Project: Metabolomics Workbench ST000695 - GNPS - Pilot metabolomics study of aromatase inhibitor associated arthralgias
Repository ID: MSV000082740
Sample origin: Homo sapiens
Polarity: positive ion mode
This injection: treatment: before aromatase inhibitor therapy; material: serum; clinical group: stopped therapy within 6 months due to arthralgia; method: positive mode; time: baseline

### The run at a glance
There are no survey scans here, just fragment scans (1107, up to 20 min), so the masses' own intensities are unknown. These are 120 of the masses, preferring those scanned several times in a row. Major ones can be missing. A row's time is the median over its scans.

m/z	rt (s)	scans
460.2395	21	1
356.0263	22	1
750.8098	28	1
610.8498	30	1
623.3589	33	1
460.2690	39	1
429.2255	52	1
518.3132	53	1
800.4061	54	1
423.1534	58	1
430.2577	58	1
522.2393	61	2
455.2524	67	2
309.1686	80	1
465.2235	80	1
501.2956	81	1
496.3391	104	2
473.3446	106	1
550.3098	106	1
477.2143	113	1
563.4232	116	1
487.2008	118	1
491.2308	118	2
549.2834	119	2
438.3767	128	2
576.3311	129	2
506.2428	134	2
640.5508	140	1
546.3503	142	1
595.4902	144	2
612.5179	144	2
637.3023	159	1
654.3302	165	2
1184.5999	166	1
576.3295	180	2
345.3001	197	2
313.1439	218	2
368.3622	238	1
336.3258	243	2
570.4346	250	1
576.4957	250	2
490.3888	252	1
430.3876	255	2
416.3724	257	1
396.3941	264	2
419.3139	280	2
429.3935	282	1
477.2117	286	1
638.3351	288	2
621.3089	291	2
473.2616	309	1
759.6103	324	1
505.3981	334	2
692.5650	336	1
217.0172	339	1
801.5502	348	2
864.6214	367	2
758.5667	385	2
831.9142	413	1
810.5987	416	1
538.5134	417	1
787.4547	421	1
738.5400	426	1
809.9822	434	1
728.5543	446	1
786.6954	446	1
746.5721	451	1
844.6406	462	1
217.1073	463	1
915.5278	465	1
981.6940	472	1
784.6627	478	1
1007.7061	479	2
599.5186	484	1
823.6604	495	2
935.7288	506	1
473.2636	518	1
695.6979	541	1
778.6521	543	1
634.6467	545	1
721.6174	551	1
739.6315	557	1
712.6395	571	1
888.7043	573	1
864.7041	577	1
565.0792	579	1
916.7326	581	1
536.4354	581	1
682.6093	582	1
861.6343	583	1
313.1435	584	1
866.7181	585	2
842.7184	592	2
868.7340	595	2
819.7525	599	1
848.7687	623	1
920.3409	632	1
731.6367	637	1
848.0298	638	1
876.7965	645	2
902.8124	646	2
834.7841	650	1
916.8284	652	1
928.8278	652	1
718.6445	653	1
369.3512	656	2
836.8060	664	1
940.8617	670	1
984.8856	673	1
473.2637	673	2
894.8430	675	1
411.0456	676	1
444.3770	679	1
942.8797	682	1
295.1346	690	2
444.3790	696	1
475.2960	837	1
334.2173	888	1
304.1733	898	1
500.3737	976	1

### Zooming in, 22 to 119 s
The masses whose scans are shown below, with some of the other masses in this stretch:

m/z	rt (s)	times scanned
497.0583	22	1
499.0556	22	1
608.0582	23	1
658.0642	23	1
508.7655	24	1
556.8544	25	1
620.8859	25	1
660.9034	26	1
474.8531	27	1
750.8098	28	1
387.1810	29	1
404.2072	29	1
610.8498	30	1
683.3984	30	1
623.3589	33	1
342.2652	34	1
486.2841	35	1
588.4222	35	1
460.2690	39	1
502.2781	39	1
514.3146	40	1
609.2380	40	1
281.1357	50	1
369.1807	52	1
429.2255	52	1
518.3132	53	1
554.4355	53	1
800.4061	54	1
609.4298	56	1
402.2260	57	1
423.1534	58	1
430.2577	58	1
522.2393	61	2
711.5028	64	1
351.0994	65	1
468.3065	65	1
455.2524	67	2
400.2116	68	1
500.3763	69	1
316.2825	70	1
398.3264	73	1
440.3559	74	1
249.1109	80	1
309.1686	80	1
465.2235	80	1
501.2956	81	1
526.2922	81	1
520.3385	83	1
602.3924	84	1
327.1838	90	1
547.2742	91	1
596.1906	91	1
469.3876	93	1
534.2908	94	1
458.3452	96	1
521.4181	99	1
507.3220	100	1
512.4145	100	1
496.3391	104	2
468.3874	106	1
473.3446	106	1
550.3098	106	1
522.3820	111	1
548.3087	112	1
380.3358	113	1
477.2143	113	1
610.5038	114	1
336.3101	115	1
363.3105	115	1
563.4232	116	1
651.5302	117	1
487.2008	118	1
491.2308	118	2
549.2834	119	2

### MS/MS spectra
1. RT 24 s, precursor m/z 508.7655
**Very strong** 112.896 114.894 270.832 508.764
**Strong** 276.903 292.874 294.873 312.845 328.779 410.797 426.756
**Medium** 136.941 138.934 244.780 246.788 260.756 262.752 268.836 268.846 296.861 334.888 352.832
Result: Likely inorganic or metal-containing ion.

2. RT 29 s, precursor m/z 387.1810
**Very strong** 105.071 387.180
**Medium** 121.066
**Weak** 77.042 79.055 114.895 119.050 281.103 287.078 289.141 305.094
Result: Tentatively Cc1ccc(C2OC3COC(c4ccc(C)cc4)OC3C(C(O)CO)O2)cc1 (C22H26O6, [M+H]+). A better scan would help confirm this.
Candidates for C22H26O6 [M+H]+, with the chance of each:
- Cc1ccc(C2OC3COC(c4ccc(C)cc4)OC3C(C(O)CO)O2)cc1, p=56%
- Cc1ccc(COC2OC3COC(c4ccc(C)cc4)OC3C(O)C2O)cc1, p=4%
- not listed, p=40%
Assigned peaks:
- 387.180 C22H27O6+ precursor
- 119.050 C8H7O+
- 105.071 C8H9+

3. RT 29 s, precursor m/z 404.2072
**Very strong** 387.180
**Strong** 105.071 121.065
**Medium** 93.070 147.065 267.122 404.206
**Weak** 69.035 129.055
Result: Comes out with scan 2, and the two masses fit one molecule, C22H26O6, as [M+H]+ there and [M+NH4]+ here. So this ion is probably C22H30NO6+.
Candidates for C22H26O6 [M+NH4]+, with the chance of each:
- Cc1ccc(C2OC3COC(c4ccc(C)cc4)OC3C(C(O)CO)O2)cc1, p=47%
- Cc1cccc(C2OC3COC(c4cccc(C)c4)OC3C(C(O)CO)O2)c1, p=6%
- Cc1ccccc1C1OC2COC(c3ccccc3C)OC2C(C(O)CO)O1, p=5%
- Cc1ccc(C2OCC(C3OC(c4ccc(C)cc4)OC3C(O)CO)O2)cc1, p=4%
- not listed, p=38%
Assigned peaks:
- 404.206 C22H30NO6+ precursor
- 387.180 C22H27O6+
- 267.122 C14H19O5+
- 147.065 C6H11O4+
- 129.055 C6H9O3+
- 121.065 C8H9O+
- 105.071 C8H9+
- 93.070 C7H9+

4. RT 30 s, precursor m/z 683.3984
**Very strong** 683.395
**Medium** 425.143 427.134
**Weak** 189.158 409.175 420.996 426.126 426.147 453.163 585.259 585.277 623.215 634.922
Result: No annotation.

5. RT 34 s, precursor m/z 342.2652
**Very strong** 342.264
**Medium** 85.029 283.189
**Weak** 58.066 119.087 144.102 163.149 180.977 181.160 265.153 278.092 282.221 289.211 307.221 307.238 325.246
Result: Tentative composition C19H36NO4+.
Assigned peaks:
- 342.264 C19H36NO4+ precursor
- 283.189 C16H27O4+
- 181.160 C12H21O+
- 163.149 C12H19+
- 144.102 C7H14NO2+
- 85.029 C4H5O2+
- 58.066 C3H8N+

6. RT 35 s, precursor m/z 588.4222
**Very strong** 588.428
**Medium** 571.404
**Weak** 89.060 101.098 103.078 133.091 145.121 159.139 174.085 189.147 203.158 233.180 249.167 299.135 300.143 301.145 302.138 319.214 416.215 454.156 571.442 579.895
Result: Low-mass fragments fit 89.060 C4H9O2+. Commonly read as 89.060 (polyethylene glycol unit), though other structures fit.

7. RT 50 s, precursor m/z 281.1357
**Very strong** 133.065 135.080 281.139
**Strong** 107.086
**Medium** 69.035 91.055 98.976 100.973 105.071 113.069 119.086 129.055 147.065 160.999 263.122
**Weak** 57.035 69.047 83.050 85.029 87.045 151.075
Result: Composition C15H21O5+; not identified further.
Assigned peaks:
- 281.139 C15H21O5+ precursor
- 151.075 C9H11O2+
- 147.065 C6H11O4+
- 135.080 C9H11O+
- 133.065 C9H9O+
- 129.055 C6H9O3+
- 119.086 C9H11+
- 107.086 C8H11+
- 105.071 C8H9+
- 91.055 C7H7+
- 85.029 C4H5O2+
- 83.050 C5H7O+

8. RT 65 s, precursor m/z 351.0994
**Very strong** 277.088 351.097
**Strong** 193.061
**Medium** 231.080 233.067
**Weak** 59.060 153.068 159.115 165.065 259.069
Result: Low-mass fragments fit 59.060 C2H7N2+. Formula candidates: C10H20N2NaO10+ 0.13.

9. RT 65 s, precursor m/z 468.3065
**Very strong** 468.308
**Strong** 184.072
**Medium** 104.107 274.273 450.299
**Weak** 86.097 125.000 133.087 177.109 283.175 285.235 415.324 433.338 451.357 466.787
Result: Level 3: LPC 14:0 | C22H46NO7P | [M+H]+. The spectrum gives chain length, not branching or attachment site.
Assigned peaks:
- 468.308 C22H47NO7P+ precursor
- 450.299 C22H45NO6P+
- 274.273 C16H36NO2+
- 184.072 C5H15NO4P+
- 125.000 C2H6O4P+
- 104.107 C5H14NO+
- 86.097 C5H12N+

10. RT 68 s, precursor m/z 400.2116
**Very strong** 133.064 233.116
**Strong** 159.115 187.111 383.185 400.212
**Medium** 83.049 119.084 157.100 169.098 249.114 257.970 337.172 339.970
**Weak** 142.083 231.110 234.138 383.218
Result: Ion C23H30NO5+, likely [M+NH4]+ of C23H26O5; structure open.
Assigned peaks:
- 400.212 C23H30NO5+ precursor
- 383.185 C23H27O5+
- 249.114 C14H17O4+
- 233.116 C14H17O3+
- 187.111 C13H15O+
- 157.100 C12H13+
- 133.064 C9H9O+
- 119.084 C9H11+
- 83.049 C5H7O+

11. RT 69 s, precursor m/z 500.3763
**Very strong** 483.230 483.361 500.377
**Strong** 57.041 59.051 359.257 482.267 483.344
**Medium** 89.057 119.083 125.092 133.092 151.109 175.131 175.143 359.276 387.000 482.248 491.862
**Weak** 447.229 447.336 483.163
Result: Tentative composition C24H54NO9+. The call may need more than this one scan.

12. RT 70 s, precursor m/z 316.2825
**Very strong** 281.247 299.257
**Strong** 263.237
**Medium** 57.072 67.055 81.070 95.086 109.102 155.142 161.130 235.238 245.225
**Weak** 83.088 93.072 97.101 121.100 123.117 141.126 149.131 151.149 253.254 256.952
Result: Composition C18H38NO3+; not identified further. Likely class: Fatty Acyls.
Assigned peaks:
- 299.257 C18H35O3+
- 281.247 C18H33O2+
- 263.237 C18H31O+
- 253.254 C17H33O+
- 245.225 C18H29+
- 121.100 C9H13+
- 109.102 C8H13+
- 97.101 C7H13+
- 95.086 C7H11+
- 81.070 C6H9+
- 67.055 C5H7+

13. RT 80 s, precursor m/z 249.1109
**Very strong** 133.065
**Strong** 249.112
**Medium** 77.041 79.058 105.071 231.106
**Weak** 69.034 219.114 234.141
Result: Composition C14H17O4+; not identified further.
Assigned peaks:
- 249.112 C14H17O4+ precursor
- 133.065 C9H9O+
- 105.071 C8H9+

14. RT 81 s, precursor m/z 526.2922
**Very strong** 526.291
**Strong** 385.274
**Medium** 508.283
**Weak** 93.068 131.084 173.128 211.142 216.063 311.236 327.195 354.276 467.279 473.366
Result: Level 3: LPE 22:6 | C27H44NO7P | [M+H]+.
Assigned peaks:
- 526.291 C27H45NO7P+ precursor
- 508.283 C27H43NO6P+
- 385.274 C25H37O3+
- 216.063 C5H15NO6P+
- 131.084 C10H11+

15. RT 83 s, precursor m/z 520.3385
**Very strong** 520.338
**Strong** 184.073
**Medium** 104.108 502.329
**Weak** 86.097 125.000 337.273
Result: Level 3: LPC 18:2 | C26H50NO7P | [M+H]+.
Assigned peaks:
- 520.338 C26H51NO7P+ precursor
- 502.329 C26H49NO6P+
- 184.073 C5H15NO4P+
- 125.000 C2H6O4P+
- 104.108 C5H14NO+
- 86.097 C5H12N+

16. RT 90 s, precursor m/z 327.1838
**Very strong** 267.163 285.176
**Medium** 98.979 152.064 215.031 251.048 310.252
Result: Likely metal adduct ion.

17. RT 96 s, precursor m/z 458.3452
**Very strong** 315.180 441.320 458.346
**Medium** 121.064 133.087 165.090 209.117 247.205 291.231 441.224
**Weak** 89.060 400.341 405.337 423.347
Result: Ion C25H48NO6+, likely [M+NH4]+ of C25H44O6; structure open. Likely class: Benzene and substituted derivatives.
Candidates for C25H44O6 [M+NH4]+, with the chance of each:
- CCCCCCC(C)(C)c1ccc(OCCOCCOCCOCCOCCO)cc1, p=50%
- CCCCCCCCCc1ccc(OCCOCCOCCOCCOCCO)cc1, p=6%
- CCC(C)CCC(CC)c1ccc(OCCOCCOCCOCCOCCO)cc1, p=4%
- CCCCCC(C)(CC)c1ccc(OCCOCCOCCOCCOCCO)cc1, p=4%
- not listed, p=36%
Assigned peaks:
- 458.346 C25H48NO6+ precursor
- 441.320 C25H45O6+
- 315.180 C16H27O6+
- 247.205 C17H27O+
- 209.117 C12H17O3+
- 165.090 C10H13O2+
- 121.064 C8H9O+

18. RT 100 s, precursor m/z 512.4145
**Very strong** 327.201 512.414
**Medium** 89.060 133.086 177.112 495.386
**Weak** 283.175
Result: Ion C26H58NO8+, likely [M+NH4]+ of C26H54O8; structure open. Likely class: Organooxygen compounds.
Candidates for C26H54O8 [M+NH4]+, with the chance of each:
- Dodecylheptaglycol, CCCCCCCCCCCCOCCOCCOCCOCCOCCOCCOCCO, p=18%
- CCCCCCCCCCC(C)OCCOCCOCCOCCOCCOCCOCCO (in silico), p=7%
- CCCCCCCC(CCCC)OCCOCCOCCOCCOCCOCCOCCO, p=6%
- not listed, p=69%
Assigned peaks:
- 512.414 C26H58NO8+ precursor
- 495.386 C26H55O8+
- 327.201 C14H31O8+
- 283.175 C12H27O7+
- 177.112 C8H17O4+
- 133.086 C6H13O3+
- 89.060 C4H9O2+

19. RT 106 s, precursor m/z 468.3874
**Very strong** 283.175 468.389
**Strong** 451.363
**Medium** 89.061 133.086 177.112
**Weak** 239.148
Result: Ion C24H54NO7+, likely [M+NH4]+ of C24H50O7; structure open. Likely class: Organooxygen compounds.
Candidates for C24H50O7 [M+NH4]+, with the chance of each:
- Hexaethylene glycol monododecyl ether, CCCCCCCCCCCCOCCOCCOCCOCCOCCOCCO, p=45%
- CCCCCCCCCCC(C)OCCOCCOCCOCCOCCOCCO (in silico), p=4%
- CCCCCCCC(CCCC)OCCOCCOCCOCCOCCOCCO, p=3%
- not listed, p=48%
Assigned peaks:
- 468.389 C24H54NO7+ precursor
- 451.363 C24H51O7+
- 283.175 C12H27O7+

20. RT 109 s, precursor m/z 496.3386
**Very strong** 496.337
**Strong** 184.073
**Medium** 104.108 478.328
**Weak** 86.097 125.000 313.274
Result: lysophosphatidylcholine; LPC 16:0; C24H50NO7P; [M+H]+.
Assigned peaks:
- 496.337 C24H51NO7P+ precursor
- 478.328 C24H49NO6P+
- 313.274 C19H37O3+
- 184.073 C5H15NO4P+
- 125.000 C2H6O4P+
- 104.108 C5H14NO+
- 86.097 C5H12N+

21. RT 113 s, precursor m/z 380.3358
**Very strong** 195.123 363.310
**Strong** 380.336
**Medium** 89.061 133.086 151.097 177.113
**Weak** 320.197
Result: Likely 3,6,9,12-Tetraoxatetracosan-1-ol, CCCCCCCCCCCCOCCOCCOCCOCCO or a close isomer (C20H42O5, [M+NH4]+). Likely class: Organooxygen compounds.
Assigned peaks:
- 380.336 C20H46NO5+ precursor
- 363.310 C20H43O5+
- 195.123 C8H19O5+
- 151.097 C6H15O4+

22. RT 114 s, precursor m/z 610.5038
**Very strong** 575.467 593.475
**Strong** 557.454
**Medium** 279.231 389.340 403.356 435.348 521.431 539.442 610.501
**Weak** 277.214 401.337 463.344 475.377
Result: Ion C36H68NO6+, likely [M+NH4]+ of C36H64O6; structure open.
Assigned peaks:
- 610.501 C36H68NO6+ precursor
- 593.475 C36H65O6+
- 575.467 C36H63O5+
- 557.454 C36H61O4+
- 539.442 C36H59O3+
- 521.431 C36H57O2+
- 435.348 C27H47O4+
- 403.356 C27H47O2+
- 389.340 C26H45O2+
- 279.231 C18H31O2+

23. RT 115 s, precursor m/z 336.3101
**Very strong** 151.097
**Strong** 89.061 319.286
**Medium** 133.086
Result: Likely Triethylene Glycol Monododecyl Ether, CCCCCCCCCCCCOCCOCCOCCO or a close isomer (C18H38O4, [M+NH4]+). Likely class: Organooxygen compounds.
Assigned peaks:
- 319.286 C18H39O4+
- 151.097 C6H15O4+

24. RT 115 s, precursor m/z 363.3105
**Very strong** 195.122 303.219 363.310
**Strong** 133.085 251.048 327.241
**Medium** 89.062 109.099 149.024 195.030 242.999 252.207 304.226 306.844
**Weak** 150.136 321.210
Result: Appears at about the same time as scan 21, and the two masses fit one molecule, C20H42O5, as [M+NH4]+ there and [M+H]+ here. The ion is then C20H43O5+.

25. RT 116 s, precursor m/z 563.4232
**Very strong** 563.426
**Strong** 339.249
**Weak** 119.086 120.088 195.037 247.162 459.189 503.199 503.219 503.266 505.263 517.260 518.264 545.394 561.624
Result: Tentative composition C32H60NaO6+. Another ion of the same compound would help confirm this.
Assigned peaks:
- 563.426 C32H60NaO6+ precursor
- 339.249 C18H36NaO4+
- 119.086 C9H11+

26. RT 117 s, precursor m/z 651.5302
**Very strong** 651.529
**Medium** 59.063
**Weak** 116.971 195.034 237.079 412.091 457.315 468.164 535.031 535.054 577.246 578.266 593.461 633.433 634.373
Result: Tentative composition C38H71N2O6+. Another ion of the same compound would help confirm this.

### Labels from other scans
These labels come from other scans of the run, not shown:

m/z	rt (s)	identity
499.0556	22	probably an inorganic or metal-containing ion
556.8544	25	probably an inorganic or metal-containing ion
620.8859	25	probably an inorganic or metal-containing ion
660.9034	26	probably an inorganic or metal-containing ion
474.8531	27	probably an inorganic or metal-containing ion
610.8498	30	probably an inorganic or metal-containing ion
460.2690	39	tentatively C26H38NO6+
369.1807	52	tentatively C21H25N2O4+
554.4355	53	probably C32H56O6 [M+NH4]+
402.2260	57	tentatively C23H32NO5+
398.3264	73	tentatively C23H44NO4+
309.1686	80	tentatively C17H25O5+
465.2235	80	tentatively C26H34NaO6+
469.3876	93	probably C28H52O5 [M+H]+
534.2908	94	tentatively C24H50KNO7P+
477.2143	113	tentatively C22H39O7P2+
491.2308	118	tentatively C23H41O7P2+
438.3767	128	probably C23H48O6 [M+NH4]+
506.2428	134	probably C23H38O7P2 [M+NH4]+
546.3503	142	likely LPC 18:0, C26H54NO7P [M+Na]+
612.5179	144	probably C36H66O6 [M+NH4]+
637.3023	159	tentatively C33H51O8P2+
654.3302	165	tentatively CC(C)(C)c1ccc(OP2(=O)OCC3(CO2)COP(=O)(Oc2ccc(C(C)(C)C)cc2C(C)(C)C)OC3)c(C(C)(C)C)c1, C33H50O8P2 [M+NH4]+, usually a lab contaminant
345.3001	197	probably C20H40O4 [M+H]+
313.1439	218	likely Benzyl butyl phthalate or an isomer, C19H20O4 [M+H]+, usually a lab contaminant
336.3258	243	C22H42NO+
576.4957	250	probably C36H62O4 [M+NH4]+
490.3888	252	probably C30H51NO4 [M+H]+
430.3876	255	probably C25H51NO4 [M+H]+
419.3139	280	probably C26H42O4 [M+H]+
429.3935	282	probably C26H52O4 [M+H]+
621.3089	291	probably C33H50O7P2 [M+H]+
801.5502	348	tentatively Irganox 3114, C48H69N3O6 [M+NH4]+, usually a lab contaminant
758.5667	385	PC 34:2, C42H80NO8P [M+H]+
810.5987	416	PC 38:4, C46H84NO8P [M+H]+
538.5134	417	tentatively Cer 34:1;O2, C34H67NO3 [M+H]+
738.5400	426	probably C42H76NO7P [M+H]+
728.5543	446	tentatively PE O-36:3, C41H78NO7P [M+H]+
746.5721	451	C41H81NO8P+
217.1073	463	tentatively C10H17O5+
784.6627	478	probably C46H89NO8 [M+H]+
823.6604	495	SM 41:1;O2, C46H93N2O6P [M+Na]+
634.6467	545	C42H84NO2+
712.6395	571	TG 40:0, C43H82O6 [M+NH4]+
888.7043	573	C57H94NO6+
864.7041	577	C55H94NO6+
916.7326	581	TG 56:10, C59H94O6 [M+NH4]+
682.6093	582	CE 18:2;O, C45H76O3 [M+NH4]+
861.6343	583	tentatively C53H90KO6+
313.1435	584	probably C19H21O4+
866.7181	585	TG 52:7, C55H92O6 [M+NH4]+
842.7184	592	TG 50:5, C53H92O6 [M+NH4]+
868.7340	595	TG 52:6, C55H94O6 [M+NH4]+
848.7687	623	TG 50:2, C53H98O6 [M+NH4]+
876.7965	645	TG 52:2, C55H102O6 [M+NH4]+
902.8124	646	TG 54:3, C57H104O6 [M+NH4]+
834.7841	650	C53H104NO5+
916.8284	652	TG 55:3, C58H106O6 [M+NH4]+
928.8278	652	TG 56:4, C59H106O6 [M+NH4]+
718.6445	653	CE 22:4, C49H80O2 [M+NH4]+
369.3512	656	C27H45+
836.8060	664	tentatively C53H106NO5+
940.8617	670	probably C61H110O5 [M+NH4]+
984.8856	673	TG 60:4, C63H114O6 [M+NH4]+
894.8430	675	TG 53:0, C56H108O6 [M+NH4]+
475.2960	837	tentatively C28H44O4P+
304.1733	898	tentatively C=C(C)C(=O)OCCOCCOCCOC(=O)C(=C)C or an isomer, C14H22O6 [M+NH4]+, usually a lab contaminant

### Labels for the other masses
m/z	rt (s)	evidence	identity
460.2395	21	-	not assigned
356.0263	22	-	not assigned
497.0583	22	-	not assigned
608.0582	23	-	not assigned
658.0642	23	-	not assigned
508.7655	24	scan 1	probably an inorganic or metal-containing ion
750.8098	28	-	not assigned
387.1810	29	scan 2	tentatively Cc1ccc(C2OC3COC(c4ccc(C)cc4)OC3C(C(O)CO)O2)cc1, C22H26O6 [M+H]+
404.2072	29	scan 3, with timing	probably [M+NH4]+ of the molecule that gives 387.1810 (C22H26O6)
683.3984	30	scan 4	not assigned
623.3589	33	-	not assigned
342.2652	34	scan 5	tentatively C19H36NO4+
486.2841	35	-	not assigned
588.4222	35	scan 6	not assigned
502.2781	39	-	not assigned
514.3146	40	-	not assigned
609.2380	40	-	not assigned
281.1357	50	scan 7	C15H21O5+
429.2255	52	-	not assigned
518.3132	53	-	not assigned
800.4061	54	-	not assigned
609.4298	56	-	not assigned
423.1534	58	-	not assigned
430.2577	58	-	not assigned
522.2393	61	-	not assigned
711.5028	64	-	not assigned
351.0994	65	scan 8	not assigned
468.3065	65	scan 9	LPC 14:0, C22H46NO7P [M+H]+
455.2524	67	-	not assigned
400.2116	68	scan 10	probably C23H26O5 [M+NH4]+
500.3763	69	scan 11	tentatively C24H54NO9+
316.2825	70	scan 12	C18H38NO3+
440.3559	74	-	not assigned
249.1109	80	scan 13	C14H17O4+
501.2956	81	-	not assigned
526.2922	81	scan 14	LPE 22:6, C27H44NO7P [M+H]+
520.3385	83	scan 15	LPC 18:2, C26H50NO7P [M+H]+
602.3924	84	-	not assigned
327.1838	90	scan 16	probably a metal adduct ion
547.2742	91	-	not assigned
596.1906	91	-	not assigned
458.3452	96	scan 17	probably C25H44O6 [M+NH4]+
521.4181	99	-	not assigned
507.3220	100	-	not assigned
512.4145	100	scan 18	probably C26H54O8 [M+NH4]+, in a PEG-type series, so probably a contaminant
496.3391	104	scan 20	LPC 16:0, C24H50NO7P [M+H]+
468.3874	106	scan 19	probably C24H50O7 [M+NH4]+, in a PEG-type series, so probably a contaminant
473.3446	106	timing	probably [M+Na]+ of the molecule that gives 468.3874 (C24H50O7), in a PEG-type series, so probably a contaminant
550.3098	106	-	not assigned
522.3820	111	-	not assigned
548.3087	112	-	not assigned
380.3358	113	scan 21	likely 3,6,9,12-Tetraoxatetracosan-1-ol or an isomer, C20H42O5 [M+NH4]+, usually a lab contaminant
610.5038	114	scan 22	probably C36H64O6 [M+NH4]+
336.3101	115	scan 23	likely Triethylene Glycol Monododecyl Ether or an isomer, C18H38O4 [M+NH4]+, usually a lab contaminant
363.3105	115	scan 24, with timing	probably [M+H]+ of the molecule that gives 380.3358 (likely 3,6,9,12-Tetraoxatetracosan-1-ol or an isomer), usually a lab contaminant
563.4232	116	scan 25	tentatively C32H60NaO6+
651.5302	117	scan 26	tentatively C38H71N2O6+
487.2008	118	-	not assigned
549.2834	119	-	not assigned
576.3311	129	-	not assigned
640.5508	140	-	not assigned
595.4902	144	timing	probably [M+H]+ of the molecule that gives 612.5179 (C36H66O6)
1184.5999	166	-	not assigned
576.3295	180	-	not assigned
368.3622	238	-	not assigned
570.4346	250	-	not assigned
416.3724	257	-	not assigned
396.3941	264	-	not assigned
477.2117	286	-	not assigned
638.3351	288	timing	probably [M+NH4]+ of the molecule that gives 621.3089 (C33H50O7P2)
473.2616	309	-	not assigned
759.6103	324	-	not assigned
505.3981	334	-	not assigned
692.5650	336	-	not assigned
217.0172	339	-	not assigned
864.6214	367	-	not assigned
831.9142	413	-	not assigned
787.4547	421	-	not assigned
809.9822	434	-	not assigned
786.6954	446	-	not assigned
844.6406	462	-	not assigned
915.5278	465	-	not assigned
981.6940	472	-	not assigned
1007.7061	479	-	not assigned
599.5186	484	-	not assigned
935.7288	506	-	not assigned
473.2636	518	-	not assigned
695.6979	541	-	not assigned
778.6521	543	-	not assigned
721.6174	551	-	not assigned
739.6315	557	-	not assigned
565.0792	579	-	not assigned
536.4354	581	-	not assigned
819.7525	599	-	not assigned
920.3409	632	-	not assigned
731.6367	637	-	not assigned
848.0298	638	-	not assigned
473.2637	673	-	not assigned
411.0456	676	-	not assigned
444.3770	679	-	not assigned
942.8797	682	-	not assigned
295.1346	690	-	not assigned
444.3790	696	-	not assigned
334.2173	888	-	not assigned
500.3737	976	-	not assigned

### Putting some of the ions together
- At 29 s, 2 masses probably come from one molecule, tentatively Cc1ccc(C2OC3COC(c4ccc(C)cc4)OC3C(C(O)CO)O2)cc1 (C22H26O6): 387.1810 [M+H]+ and 404.2072 [M+NH4]+.
- At 106 s, 2 masses probably come from one molecule, C24H50O7, in a PEG-type series, so probably a contaminant: 468.3874 [M+NH4]+ and 473.3446 [M+Na]+.
- At 113 s, 2 masses probably come from one molecule, likely 3,6,9,12-Tetraoxatetracosan-1-ol or an isomer (C20H42O5), usually a lab contaminant: 380.3358 [M+NH4]+ and 363.3105 [M+H]+.
- At 144 s, 2 masses probably come from one molecule, C36H66O6: 612.5179 [M+NH4]+ and 595.4902 [M+H]+.
- At 291 s, 2 masses probably come from one molecule, C33H50O7P2: 621.3089 [M+H]+ and 638.3351 [M+NH4]+.